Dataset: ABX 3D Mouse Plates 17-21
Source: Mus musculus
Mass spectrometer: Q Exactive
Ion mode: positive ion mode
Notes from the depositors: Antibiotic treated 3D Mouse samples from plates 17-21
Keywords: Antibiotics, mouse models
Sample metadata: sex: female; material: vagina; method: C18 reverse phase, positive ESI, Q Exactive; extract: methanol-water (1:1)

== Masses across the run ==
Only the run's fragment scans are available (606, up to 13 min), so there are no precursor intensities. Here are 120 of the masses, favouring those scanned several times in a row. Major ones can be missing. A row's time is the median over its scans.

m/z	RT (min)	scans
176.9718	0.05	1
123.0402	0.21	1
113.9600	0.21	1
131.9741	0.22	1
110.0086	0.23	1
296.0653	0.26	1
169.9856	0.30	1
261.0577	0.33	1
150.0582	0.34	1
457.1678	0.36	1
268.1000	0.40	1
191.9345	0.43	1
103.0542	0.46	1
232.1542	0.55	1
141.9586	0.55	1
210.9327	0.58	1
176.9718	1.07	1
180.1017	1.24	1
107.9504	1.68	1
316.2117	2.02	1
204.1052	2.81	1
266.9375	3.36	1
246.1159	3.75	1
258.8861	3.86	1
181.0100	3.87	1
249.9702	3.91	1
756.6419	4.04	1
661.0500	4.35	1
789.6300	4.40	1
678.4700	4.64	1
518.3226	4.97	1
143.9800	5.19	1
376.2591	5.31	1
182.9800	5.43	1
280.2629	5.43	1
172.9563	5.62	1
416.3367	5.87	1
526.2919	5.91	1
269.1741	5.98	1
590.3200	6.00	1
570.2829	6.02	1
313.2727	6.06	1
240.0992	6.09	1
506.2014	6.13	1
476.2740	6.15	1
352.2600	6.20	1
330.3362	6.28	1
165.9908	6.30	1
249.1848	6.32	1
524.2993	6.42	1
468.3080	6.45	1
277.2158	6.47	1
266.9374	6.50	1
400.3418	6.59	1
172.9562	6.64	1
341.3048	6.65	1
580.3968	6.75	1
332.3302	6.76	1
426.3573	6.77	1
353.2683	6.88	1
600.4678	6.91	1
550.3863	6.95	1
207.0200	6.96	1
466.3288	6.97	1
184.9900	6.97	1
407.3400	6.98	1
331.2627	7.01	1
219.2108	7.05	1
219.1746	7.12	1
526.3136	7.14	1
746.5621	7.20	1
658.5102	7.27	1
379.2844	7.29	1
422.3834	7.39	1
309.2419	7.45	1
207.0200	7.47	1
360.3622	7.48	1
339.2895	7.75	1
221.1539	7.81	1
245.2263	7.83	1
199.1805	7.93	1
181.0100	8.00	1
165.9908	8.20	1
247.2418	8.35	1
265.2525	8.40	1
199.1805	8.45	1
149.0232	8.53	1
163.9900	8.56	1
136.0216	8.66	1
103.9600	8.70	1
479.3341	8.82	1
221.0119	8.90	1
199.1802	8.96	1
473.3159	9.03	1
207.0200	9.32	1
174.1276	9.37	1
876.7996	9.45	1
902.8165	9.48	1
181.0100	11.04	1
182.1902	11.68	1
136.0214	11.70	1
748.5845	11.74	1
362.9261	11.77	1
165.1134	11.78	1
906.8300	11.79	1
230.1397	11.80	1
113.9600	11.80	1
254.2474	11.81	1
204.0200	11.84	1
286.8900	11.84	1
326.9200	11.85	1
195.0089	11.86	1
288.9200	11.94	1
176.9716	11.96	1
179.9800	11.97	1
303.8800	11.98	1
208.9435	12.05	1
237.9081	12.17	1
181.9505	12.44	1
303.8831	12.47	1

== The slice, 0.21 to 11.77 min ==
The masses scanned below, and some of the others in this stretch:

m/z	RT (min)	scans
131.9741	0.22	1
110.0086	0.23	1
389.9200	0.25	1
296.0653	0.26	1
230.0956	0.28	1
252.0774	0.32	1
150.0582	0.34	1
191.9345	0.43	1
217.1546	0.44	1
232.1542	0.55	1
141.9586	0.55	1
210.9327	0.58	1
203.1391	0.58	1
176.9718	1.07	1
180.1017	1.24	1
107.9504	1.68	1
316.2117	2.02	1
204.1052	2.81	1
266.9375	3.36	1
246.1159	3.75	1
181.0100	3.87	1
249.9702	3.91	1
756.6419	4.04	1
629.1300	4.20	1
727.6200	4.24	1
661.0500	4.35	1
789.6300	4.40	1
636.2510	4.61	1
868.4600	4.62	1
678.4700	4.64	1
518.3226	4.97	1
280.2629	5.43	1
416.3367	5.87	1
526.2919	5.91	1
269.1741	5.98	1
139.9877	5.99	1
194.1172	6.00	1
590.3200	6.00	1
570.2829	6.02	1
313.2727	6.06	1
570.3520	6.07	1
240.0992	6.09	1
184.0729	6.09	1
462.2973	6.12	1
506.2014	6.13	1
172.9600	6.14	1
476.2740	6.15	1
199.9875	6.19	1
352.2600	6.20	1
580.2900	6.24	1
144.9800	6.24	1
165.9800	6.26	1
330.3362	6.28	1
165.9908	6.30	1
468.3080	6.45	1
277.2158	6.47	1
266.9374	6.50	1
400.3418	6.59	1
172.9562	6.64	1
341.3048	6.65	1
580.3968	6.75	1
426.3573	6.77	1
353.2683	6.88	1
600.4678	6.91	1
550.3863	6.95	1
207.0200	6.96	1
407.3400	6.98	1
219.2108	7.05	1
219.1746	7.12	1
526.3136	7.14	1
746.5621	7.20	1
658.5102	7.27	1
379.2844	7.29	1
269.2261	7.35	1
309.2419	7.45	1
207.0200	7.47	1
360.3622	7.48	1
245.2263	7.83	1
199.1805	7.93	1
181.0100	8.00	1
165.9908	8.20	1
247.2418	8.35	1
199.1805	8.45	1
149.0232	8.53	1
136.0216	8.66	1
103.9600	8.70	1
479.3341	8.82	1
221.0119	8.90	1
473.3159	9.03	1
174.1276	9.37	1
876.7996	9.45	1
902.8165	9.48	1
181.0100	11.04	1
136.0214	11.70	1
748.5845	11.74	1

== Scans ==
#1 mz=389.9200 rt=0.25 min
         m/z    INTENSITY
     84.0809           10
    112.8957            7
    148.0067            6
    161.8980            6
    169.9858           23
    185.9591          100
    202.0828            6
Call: Likely inorganic or metal-containing ion.

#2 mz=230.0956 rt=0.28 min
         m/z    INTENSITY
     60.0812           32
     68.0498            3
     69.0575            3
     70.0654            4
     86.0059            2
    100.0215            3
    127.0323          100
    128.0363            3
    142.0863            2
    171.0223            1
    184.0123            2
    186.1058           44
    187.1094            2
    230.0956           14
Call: C9H15N3O2S, seen as [M+H]+. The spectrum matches Ergothioneine, C[N+](C)(C)C(Cc1c[nH]c(=S)[nH]1)C(=O)[O-] (MSI level 2). A positional isomer or stereoisomer could give the same spectrum.
Peak assignments: 60.0812: C3H10N+ protonated trimethylamine; 68.0498: C4H6N+; 86.0059: C3H4NS+; 100.0215: C4H6NS+; 127.0323: C5H7N2S+; 171.0223: C6H7N2O2S+ (loss of C3H9N); 186.1058: C8H16N3S+ (loss of CO2); 230.0956: C9H16N3O2S+ precursor

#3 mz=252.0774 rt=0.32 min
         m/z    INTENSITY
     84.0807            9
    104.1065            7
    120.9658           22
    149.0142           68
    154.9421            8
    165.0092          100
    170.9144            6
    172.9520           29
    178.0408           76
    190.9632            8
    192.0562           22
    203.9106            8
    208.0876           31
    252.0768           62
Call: Appears at about the same time as scan 2, and the two masses fit one molecule, C9H15N3O2S, as [M+H]+ there and [M+Na]+ here. The ion is then C9H15N3NaO2S+.
Peak assignments: 84.0807: C5H10N+; 104.1065: C5H14NO+; 149.0142: C5H6N2NaS+; 165.0092: C5H6N2NaOS+ (loss of C4H9NO); 178.0408: C6H9N3NaS+ (loss of C3H6O2); 192.0562: C7H11N3NaS+ (loss of C2H4O2); 208.0876: C8H15N3NaS+ (loss of CO2); 252.0768: C9H15N3NaO2S+ precursor

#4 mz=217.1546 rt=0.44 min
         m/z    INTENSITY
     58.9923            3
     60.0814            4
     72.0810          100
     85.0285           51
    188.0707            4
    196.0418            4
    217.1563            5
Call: C10H21N2O3+; most likely C10H20N2O3 as [M+H]+. No structure assigned.
Ranked candidates for C10H20N2O3 [M+H]+: Valylvaline, CC(C)C(N)C(=O)NC(C(=O)O)C(C)C: 0.21; 2-(2-aminopentanoylamino)-3-methylbutanoic acid, CCCC(N)C(=O)NC(C(=O)O)C(C)C: 0.03; other: 0.76
Peak assignments: 60.0814: C3H10N+; 72.0810: C4H10N+; 85.0285: C4H5O2+; 217.1563: C10H21N2O3+ precursor

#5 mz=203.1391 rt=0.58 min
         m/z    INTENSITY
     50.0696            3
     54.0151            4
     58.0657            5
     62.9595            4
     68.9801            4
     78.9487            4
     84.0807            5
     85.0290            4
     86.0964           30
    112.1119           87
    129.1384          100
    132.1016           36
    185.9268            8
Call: C9H19N2O3+; most likely C9H18N2O3 as [M+H]+. No structure assigned. Likely class: Carboxylic acids and derivatives.
Ranked candidates for C9H18N2O3 [M+H]+: Ala-Leu, CC(C)CC(NC(=O)C(C)N)C(=O)O: 0.18; Ala-Ile, CCC(C)C(NC(=O)C(C)N)C(=O)O: 0.18; other: 0.64
Peak assignments: 58.0657: C3H8N+; 84.0807: C5H10N+; 85.0290: C4H5O2+; 86.0964: C5H12N+; 112.1119: C7H14N+ (loss of C2H5NO3); 129.1384: C7H17N2+ (loss of C2H2O3); 132.1016: C6H14NO2+ (loss of C3H5NO)

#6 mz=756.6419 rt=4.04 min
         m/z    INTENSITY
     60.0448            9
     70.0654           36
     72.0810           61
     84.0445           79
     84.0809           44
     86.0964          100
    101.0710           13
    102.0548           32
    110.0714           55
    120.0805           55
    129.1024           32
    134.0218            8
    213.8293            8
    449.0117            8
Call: Low-mass fragments fit 129.1024 C6H13N2O+, 120.0805 C8H10N+, 110.0714 C5H8N3+, 102.0548 C4H8NO2+, 101.0710 C4H9N2O+, 86.0964 C5H12N+, 84.0809 C5H10N+, 84.0445 C4H6NO+, 72.0810 C4H10N+, 70.0654 C4H8N+, 60.0448 C2H6NO+. Commonly read as 120.0805 (phenylalanine immonium), 110.0714 (histidine immonium), 86.0964 (leucine or isoleucine immonium), though other structures fit. Formula: undetermined. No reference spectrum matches.

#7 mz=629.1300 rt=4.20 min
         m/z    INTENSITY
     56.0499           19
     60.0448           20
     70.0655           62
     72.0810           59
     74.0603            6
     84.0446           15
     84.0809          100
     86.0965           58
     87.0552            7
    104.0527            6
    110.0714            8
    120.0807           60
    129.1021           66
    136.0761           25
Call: Low-mass fragments fit 136.0761 C8H10NO+, 129.1021 C6H13N2O+, 120.0807 C8H10N+, 110.0714 C5H8N3+, 87.0552 C3H7N2O+, 86.0965 C5H12N+, 84.0809 C5H10N+, 84.0446 C4H6NO+, 74.0603 C3H8NO+, 72.0810 C4H10N+, 70.0655 C4H8N+, 60.0448 C2H6NO+, 56.0499 C3H6N+. Commonly read as 136.0761 (tyrosine immonium), 120.0807 (phenylalanine immonium), 86.0965 (leucine or isoleucine immonium), though other structures fit. Formula: undetermined. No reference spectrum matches.

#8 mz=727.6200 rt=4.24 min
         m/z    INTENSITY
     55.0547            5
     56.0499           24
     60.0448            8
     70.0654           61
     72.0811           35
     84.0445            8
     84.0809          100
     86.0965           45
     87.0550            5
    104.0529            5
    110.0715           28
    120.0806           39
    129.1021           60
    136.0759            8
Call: Low-mass fragments fit 136.0759 C8H10NO+, 129.1021 C6H13N2O+, 120.0806 C8H10N+, 110.0715 C5H8N3+, 86.0965 C5H12N+, 84.0809 C5H10N+, 84.0445 C4H6NO+, 72.0811 C4H10N+, 70.0654 C4H8N+, 60.0448 C2H6NO+, 56.0499 C3H6N+, 55.0547 C4H7+. Commonly read as 120.0806 (phenylalanine immonium), 110.0715 (histidine immonium), 86.0965 (leucine or isoleucine immonium), though other structures fit. Ranked ion formulas (unconfirmed): C42H83N2O7+ 0.33. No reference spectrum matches.

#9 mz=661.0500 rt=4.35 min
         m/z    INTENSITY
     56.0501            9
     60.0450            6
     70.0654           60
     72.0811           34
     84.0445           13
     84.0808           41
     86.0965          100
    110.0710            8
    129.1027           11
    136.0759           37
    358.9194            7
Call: Low-mass fragments fit 136.0759 C8H10NO+, 129.1027 C6H13N2O+, 110.0710 C5H8N3+, 86.0965 C5H12N+, 84.0808 C5H10N+, 84.0445 C4H6NO+, 72.0811 C4H10N+, 70.0654 C4H8N+, 56.0501 C3H6N+. Commonly read as 136.0759 (tyrosine immonium), 86.0965 (leucine or isoleucine immonium), 84.0808 (lysine or pipecolate immonium), though other structures fit. Formula: undetermined. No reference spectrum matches.

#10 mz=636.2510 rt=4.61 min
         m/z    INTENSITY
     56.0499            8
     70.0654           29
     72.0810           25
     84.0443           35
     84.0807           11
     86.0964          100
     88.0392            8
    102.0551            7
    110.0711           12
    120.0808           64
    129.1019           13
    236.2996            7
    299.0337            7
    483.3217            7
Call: Low-mass fragments fit 129.1019 C6H13N2O+, 120.0808 C8H10N+, 110.0711 C5H8N3+, 102.0551 C4H8NO2+, 88.0392 C3H6NO2+, 86.0964 C5H12N+, 84.0807 C5H10N+, 84.0443 C4H6NO+, 72.0810 C4H10N+, 70.0654 C4H8N+, 56.0499 C3H6N+. Commonly read as 120.0808 (phenylalanine immonium), 86.0964 (leucine or isoleucine immonium), 84.0443 (glutamate or glutamine fragment), though other structures fit. Ranked ion formulas (unconfirmed): C28H38N5O12+ 0.12. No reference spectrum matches.

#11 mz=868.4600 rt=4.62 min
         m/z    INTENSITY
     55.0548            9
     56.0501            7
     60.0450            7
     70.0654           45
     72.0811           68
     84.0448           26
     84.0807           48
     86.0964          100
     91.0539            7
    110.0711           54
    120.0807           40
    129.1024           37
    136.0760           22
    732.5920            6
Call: Low-mass fragments fit 136.0760 C8H10NO+, 129.1024 C6H13N2O+, 120.0807 C8H10N+, 110.0711 C5H8N3+, 91.0539 C7H7+, 86.0964 C5H12N+, 84.0807 C5H10N+, 84.0448 C4H6NO+, 72.0811 C4H10N+, 70.0654 C4H8N+, 60.0450 C2H6NO+, 56.0501 C3H6N+, 55.0548 C4H7+. Commonly read as 136.0760 (tyrosine immonium), 120.0807 (phenylalanine immonium), 110.0711 (histidine immonium), though other structures fit. Formula: undetermined. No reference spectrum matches.

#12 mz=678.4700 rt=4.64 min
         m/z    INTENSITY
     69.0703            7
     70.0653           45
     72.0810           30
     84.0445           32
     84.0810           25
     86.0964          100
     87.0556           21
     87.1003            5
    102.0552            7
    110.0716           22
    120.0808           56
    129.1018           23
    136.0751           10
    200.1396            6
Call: Low-mass fragments fit 129.1018 C6H13N2O+, 120.0808 C8H10N+, 110.0716 C5H8N3+, 102.0552 C4H8NO2+, 87.0556 C3H7N2O+, 86.0964 C5H12N+, 84.0810 C5H10N+, 84.0445 C4H6NO+, 72.0810 C4H10N+, 70.0653 C4H8N+, 69.0703 C5H9+. Commonly read as 120.0808 (phenylalanine immonium), 110.0716 (histidine immonium), 86.0964 (leucine or isoleucine immonium), though other structures fit. Formula: undetermined. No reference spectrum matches.

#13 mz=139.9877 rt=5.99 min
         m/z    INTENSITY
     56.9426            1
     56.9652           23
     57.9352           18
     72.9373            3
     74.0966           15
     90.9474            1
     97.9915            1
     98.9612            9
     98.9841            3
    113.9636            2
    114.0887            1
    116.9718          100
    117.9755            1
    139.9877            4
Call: Likely inorganic or metal-containing ion.

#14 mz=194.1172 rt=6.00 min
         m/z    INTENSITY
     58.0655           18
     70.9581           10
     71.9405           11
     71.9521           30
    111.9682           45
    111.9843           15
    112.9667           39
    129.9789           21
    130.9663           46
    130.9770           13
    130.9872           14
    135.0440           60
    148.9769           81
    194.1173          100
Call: Composition C11H16NO2+; not identified further. Some main peaks are unassigned, so the spectrum may be mixed.

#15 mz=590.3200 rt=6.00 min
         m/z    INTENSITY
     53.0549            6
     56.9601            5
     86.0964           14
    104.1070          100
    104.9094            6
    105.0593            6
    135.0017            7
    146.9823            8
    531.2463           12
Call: A weak lead: LPC 22:6, C30H50NO7P, [M+Na]+.
Peak assignments: 86.0964: C5H12N+; 104.1070: C5H14NO+; 146.9823: C2H5NaO4P+; 531.2463: C27H41NaO7P+ (loss of C3H9N)

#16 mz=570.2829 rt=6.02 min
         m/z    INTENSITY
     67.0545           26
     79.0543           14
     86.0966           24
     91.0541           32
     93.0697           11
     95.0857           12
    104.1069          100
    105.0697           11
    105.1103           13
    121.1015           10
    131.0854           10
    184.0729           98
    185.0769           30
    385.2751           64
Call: A weak lead: LPS 22:6, C28H44NO9P, [M+H]+. A better scan would help confirm this.
Peak assignments: 67.0545: C5H7+; 79.0543: C6H7+; 86.0966: C5H12N+; 91.0541: C7H7+; 93.0697: C7H9+; 95.0857: C7H11+; 104.1069: C5H14NO+; 105.0697: C8H9+; 121.1015: C9H13+; 131.0854: C10H11+; 184.0729: C5H15NO4P+; 385.2751: C25H37O3+

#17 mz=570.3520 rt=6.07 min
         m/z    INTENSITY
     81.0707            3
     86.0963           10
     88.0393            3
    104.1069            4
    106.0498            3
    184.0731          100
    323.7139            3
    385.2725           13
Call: Low-mass fragments fit 86.0963 C5H12N+. Ranked ion formulas (unconfirmed): C28H54NNaO7P+ 0.35. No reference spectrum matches.

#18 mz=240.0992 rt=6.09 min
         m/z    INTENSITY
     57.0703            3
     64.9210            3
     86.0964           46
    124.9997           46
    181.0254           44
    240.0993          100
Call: [M]+ of C8H19NO5P; a weak lead is C[N+](C)(C)CCOP(=O)(O)OCCC=O or something close to it. Likely class: Organic phosphoric acids and derivatives.
Peak assignments: 57.0703: C4H9+; 86.0964: C5H12N+; 124.9997: C2H6O4P+; 181.0254: C5H10O5P+ (loss of C3H9N); 240.0993: C8H19NO5P+ precursor

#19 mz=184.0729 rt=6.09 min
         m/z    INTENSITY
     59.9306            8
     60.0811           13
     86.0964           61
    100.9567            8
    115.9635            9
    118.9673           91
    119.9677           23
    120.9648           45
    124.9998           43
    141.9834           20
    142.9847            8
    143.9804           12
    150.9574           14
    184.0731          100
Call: Composition C5H15NO4P+; not identified further.

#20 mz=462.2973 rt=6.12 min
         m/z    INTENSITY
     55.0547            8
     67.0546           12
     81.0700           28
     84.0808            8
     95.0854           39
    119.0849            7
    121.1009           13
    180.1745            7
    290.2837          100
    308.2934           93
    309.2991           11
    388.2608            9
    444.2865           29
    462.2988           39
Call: Likely the lipid LPE O-18:3 (C23H44NO6P, [M+H]+).
Peak assignments: 55.0547: C4H7+; 67.0546: C5H7+; 81.0700: C6H9+; 84.0808: C5H10N+; 95.0854: C7H11+; 119.0849: C9H11+; 121.1009: C9H13+; 180.1745: C12H22N+; 290.2837: C20H36N+; 388.2608: C20H39NO4P+ (loss of C3H6O2); 444.2865: C23H43NO5P+ (loss of H2O); 462.2988: C23H45NO6P+ precursor

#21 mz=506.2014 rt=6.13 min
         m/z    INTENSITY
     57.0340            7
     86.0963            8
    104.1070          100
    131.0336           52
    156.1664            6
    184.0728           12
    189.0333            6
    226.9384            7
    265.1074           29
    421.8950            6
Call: Best ion formula, uncertain: C25H32NO10+. This ion alone may not settle the call.
Peak assignments: 57.0340: C3H5O+; 131.0336: C5H7O4+; 265.1074: C14H17O5+

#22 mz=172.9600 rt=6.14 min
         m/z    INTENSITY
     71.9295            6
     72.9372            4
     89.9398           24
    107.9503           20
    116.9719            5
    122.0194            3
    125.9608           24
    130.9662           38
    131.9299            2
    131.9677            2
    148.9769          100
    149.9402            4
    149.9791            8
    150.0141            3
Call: Likely inorganic or metal-containing ion.

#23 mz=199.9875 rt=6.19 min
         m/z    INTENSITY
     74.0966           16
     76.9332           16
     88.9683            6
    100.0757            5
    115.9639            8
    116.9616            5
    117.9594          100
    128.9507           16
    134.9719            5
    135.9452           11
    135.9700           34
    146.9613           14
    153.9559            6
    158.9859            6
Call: Likely inorganic or metal-containing ion.

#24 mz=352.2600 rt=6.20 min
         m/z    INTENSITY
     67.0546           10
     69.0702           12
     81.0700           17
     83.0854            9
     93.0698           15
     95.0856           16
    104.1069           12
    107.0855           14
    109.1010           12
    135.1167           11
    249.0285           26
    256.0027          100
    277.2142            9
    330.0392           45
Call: Low-mass fragments fit 135.1167 C10H15+, 109.1010 C8H13+, 107.0855 C8H11+, 104.1069 C5H14NO+, 95.0856 C7H11+, 93.0698 C7H9+, 83.0854 C6H11+, 81.0700 C6H9+, 69.0702 C5H9+, 67.0546 C5H7+. Formula: undetermined. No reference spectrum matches.

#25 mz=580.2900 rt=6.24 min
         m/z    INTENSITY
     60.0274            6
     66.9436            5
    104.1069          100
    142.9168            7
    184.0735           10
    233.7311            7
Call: Low-mass fragments fit 104.1069 C5H14NO+. Commonly read as 104.1069 (choline), though other structures fit. Ranked ion formulas (unconfirmed): C33H42NO8+ 0.33; C28H47NNaO8S+ 0.08. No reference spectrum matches.

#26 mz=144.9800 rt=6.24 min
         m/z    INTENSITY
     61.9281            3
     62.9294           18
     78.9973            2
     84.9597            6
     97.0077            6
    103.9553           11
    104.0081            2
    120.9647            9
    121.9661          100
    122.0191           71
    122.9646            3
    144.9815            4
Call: Likely inorganic or metal-containing ion.

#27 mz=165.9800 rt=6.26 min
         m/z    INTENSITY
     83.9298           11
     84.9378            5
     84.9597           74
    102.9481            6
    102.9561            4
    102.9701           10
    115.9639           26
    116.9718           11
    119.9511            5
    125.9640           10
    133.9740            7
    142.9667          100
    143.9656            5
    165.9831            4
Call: Likely inorganic or metal-containing ion.

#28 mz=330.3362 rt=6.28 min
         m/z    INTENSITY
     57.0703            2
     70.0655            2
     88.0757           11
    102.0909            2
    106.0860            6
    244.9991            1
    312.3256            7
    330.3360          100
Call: Composition C20H44NO2+; not identified further.
Peak assignments: 57.0703: C4H9+; 312.3256: C20H42NO+ (loss of H2O); 330.3360: C20H44NO2+ precursor

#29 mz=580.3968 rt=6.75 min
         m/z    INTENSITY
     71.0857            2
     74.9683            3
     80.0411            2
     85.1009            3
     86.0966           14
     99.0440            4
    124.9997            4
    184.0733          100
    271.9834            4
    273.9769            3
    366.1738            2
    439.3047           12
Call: Composition C29H59NO8P+; not identified further. Likely class: Glycerophospholipids.
Peak assignments: 86.0966: C5H12N+; 184.0733: C5H15NO4P+

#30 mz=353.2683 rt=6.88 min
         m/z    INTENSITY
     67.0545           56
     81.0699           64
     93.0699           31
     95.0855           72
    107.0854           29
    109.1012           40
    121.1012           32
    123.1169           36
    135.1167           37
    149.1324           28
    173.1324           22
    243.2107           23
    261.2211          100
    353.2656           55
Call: C21H36O4, seen as [M+H]+: MG 18:3.
Peak assignments: 67.0545: C5H7+; 81.0699: C6H9+; 93.0699: C7H9+; 95.0855: C7H11+; 107.0854: C8H11+; 109.1012: C8H13+; 121.1012: C9H13+; 123.1169: C9H15+; 135.1167: C10H15+; 149.1324: C11H17+; 173.1324: C13H17+; 243.2107: C18H27+; 261.2211: C18H29O+ (loss of C3H8O3); 353.2656: C21H37O4+ precursor

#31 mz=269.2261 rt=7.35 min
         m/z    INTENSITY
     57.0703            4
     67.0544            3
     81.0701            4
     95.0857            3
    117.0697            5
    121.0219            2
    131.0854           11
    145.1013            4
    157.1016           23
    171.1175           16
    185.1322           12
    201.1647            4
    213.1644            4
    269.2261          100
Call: Composition C20H29+; not identified further.
Peak assignments: 57.0703: C4H9+; 67.0544: C5H7+; 81.0701: C6H9+; 95.0857: C7H11+; 117.0697: C9H9+; 131.0854: C10H11+; 145.1013: C11H13+; 157.1016: C12H13+; 171.1175: C13H15+ (loss of C7H14); 185.1322: C14H17+ (loss of C6H12); 201.1647: C15H21+ (loss of C5H8); 213.1644: C16H21+ (loss of C4H8); 269.2261: C20H29+ precursor

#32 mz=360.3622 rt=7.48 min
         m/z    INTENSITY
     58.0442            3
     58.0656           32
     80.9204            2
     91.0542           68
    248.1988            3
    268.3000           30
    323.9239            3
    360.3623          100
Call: Composition C25H46N+; not identified further. Likely class: Benzene and substituted derivatives.
Peak assignments: 58.0656: C3H8N+; 91.0542: C7H7+; 268.3000: C18H38N+ (loss of C7H8); 360.3623: C25H46N+ precursor

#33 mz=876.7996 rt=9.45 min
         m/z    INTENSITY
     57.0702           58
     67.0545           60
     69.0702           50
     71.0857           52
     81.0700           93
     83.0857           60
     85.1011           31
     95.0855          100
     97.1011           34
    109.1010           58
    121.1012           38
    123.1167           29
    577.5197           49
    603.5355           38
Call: Lipid: TG 52:2 (C55H102O6, [M+NH4]+).
Peak assignments: 57.0702: C4H9+; 67.0545: C5H7+; 69.0702: C5H9+; 71.0857: C5H11+; 81.0700: C6H9+; 83.0857: C6H11+; 85.1011: C6H13+; 95.0855: C7H11+; 97.1011: C7H13+; 109.1010: C8H13+; 121.1012: C9H13+; 123.1167: C9H15+; 577.5197: C37H69O4+; 603.5355: C39H71O4+

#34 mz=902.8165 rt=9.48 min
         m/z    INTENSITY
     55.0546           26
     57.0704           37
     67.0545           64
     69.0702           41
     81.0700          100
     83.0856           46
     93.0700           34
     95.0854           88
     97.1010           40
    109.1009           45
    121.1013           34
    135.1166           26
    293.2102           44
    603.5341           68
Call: Lipid: TG 54:3 (C57H104O6, [M+NH4]+). Only the total of carbons and double bonds is known.
Peak assignments: 55.0546: C4H7+; 57.0704: C4H9+; 67.0545: C5H7+; 69.0702: C5H9+; 81.0700: C6H9+; 83.0856: C6H11+; 93.0700: C7H9+; 95.0854: C7H11+; 97.1010: C7H13+; 109.1009: C8H13+; 121.1013: C9H13+; 135.1166: C10H15+; 293.2102: C18H29O3+; 603.5341: C39H71O4+

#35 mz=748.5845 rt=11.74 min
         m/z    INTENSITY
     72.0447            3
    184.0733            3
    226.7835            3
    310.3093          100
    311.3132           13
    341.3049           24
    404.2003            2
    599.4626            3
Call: Composition C41H83NO8P+; not identified further.
Peak assignments: 310.3093: C20H40NO+; 341.3049: C21H41O3+

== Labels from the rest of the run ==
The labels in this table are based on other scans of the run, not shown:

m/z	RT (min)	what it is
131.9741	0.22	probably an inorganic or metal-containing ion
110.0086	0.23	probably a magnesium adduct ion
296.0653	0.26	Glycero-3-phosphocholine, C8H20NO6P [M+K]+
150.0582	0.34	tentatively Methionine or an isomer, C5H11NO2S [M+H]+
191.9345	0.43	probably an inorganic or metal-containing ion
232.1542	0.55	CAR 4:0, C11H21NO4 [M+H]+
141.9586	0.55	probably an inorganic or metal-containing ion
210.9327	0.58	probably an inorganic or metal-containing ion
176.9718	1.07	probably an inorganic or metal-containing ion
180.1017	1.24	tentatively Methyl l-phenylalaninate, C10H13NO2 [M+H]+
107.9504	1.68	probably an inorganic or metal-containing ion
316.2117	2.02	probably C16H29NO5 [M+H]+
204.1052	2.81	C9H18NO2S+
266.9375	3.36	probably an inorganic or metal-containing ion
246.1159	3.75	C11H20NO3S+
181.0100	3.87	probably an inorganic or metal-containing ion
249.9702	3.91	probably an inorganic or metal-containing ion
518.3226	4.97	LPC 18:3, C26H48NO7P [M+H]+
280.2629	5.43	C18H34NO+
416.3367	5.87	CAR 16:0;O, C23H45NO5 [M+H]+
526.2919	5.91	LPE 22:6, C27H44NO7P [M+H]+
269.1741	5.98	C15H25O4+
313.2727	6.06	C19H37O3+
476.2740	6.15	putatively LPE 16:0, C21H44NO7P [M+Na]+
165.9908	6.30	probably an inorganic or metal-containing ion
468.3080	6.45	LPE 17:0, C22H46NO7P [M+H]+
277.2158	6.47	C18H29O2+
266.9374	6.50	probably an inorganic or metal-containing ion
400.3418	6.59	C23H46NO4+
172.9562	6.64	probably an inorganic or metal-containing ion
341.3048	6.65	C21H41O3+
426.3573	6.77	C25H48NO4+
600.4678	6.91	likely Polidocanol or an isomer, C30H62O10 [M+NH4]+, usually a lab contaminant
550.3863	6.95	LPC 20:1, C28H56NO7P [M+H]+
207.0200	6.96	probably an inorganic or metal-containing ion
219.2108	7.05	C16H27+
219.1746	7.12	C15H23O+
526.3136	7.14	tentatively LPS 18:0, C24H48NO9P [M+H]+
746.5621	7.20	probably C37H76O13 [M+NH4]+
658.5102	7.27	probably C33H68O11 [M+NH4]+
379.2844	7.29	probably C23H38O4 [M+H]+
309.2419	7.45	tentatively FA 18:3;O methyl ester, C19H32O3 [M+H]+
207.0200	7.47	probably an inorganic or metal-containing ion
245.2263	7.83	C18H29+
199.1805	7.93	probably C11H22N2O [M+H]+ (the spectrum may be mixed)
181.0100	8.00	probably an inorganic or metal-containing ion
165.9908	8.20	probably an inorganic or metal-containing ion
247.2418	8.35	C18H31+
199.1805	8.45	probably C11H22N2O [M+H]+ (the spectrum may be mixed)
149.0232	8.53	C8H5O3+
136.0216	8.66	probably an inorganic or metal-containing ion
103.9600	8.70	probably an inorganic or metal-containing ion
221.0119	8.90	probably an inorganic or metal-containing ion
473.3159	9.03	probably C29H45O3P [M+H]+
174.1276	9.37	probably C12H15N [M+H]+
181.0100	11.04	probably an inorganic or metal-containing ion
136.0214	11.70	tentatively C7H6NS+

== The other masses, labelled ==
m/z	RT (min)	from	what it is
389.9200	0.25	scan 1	probably an inorganic or metal-containing ion
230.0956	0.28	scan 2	putatively Ergothioneine, C9H15N3O2S [M+H]+
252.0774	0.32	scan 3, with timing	probably [M+Na]+ of the molecule that gives 230.0956 (putatively Ergothioneine)
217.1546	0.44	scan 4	probably C10H20N2O3 [M+H]+
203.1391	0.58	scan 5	probably C9H18N2O3 [M+H]+
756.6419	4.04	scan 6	unknown
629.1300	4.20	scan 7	unknown
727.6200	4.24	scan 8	unknown
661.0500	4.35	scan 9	unknown
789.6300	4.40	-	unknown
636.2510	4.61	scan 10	unknown
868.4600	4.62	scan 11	unknown
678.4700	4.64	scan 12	unknown
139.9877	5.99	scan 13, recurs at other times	probably an inorganic or metal-containing ion (perhaps background, or a peak's tail)
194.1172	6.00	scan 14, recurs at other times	probably C11H16NO2+ (the spectrum may be mixed) (perhaps background, or a peak's tail)
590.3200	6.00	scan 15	tentatively LPC 22:6, C30H50NO7P [M+Na]+
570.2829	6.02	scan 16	tentatively LPS 22:6, C28H44NO9P [M+H]+
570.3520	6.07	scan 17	unknown
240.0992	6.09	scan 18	tentatively C[N+](C)(C)CCOP(=O)(O)OCCC=O or an isomer, C8H19NO5P [M]+
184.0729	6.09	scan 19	probably C5H15NO4P+
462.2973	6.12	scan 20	likely LPE O-18:3, C23H44NO6P [M+H]+
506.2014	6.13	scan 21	tentatively C25H32NO10+
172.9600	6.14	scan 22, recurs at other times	probably an inorganic or metal-containing ion (perhaps background, or a peak's tail)
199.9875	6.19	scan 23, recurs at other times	probably an inorganic or metal-containing ion (perhaps background, or a peak's tail)
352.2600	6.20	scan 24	unknown
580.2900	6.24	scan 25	unknown
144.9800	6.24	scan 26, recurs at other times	probably an inorganic or metal-containing ion (perhaps background, or a peak's tail)
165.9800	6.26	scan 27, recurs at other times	probably an inorganic or metal-containing ion (perhaps background, or a peak's tail)
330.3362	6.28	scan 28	C20H44NO2+
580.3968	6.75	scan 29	C29H59NO8P+
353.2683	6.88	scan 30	putatively MG 18:3, C21H36O4 [M+H]+
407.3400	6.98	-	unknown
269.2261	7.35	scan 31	C20H29+
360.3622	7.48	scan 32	C25H46N+
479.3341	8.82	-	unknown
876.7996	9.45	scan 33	TG 52:2, C55H102O6 [M+NH4]+
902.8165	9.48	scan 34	TG 54:3, C57H104O6 [M+NH4]+
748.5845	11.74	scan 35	C41H83NO8P+

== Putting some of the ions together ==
- At 0.28 min, 2 masses probably come from one molecule, putatively Ergothioneine (C9H15N3O2S): 230.0956 [M+H]+ and 252.0774 [M+Na]+.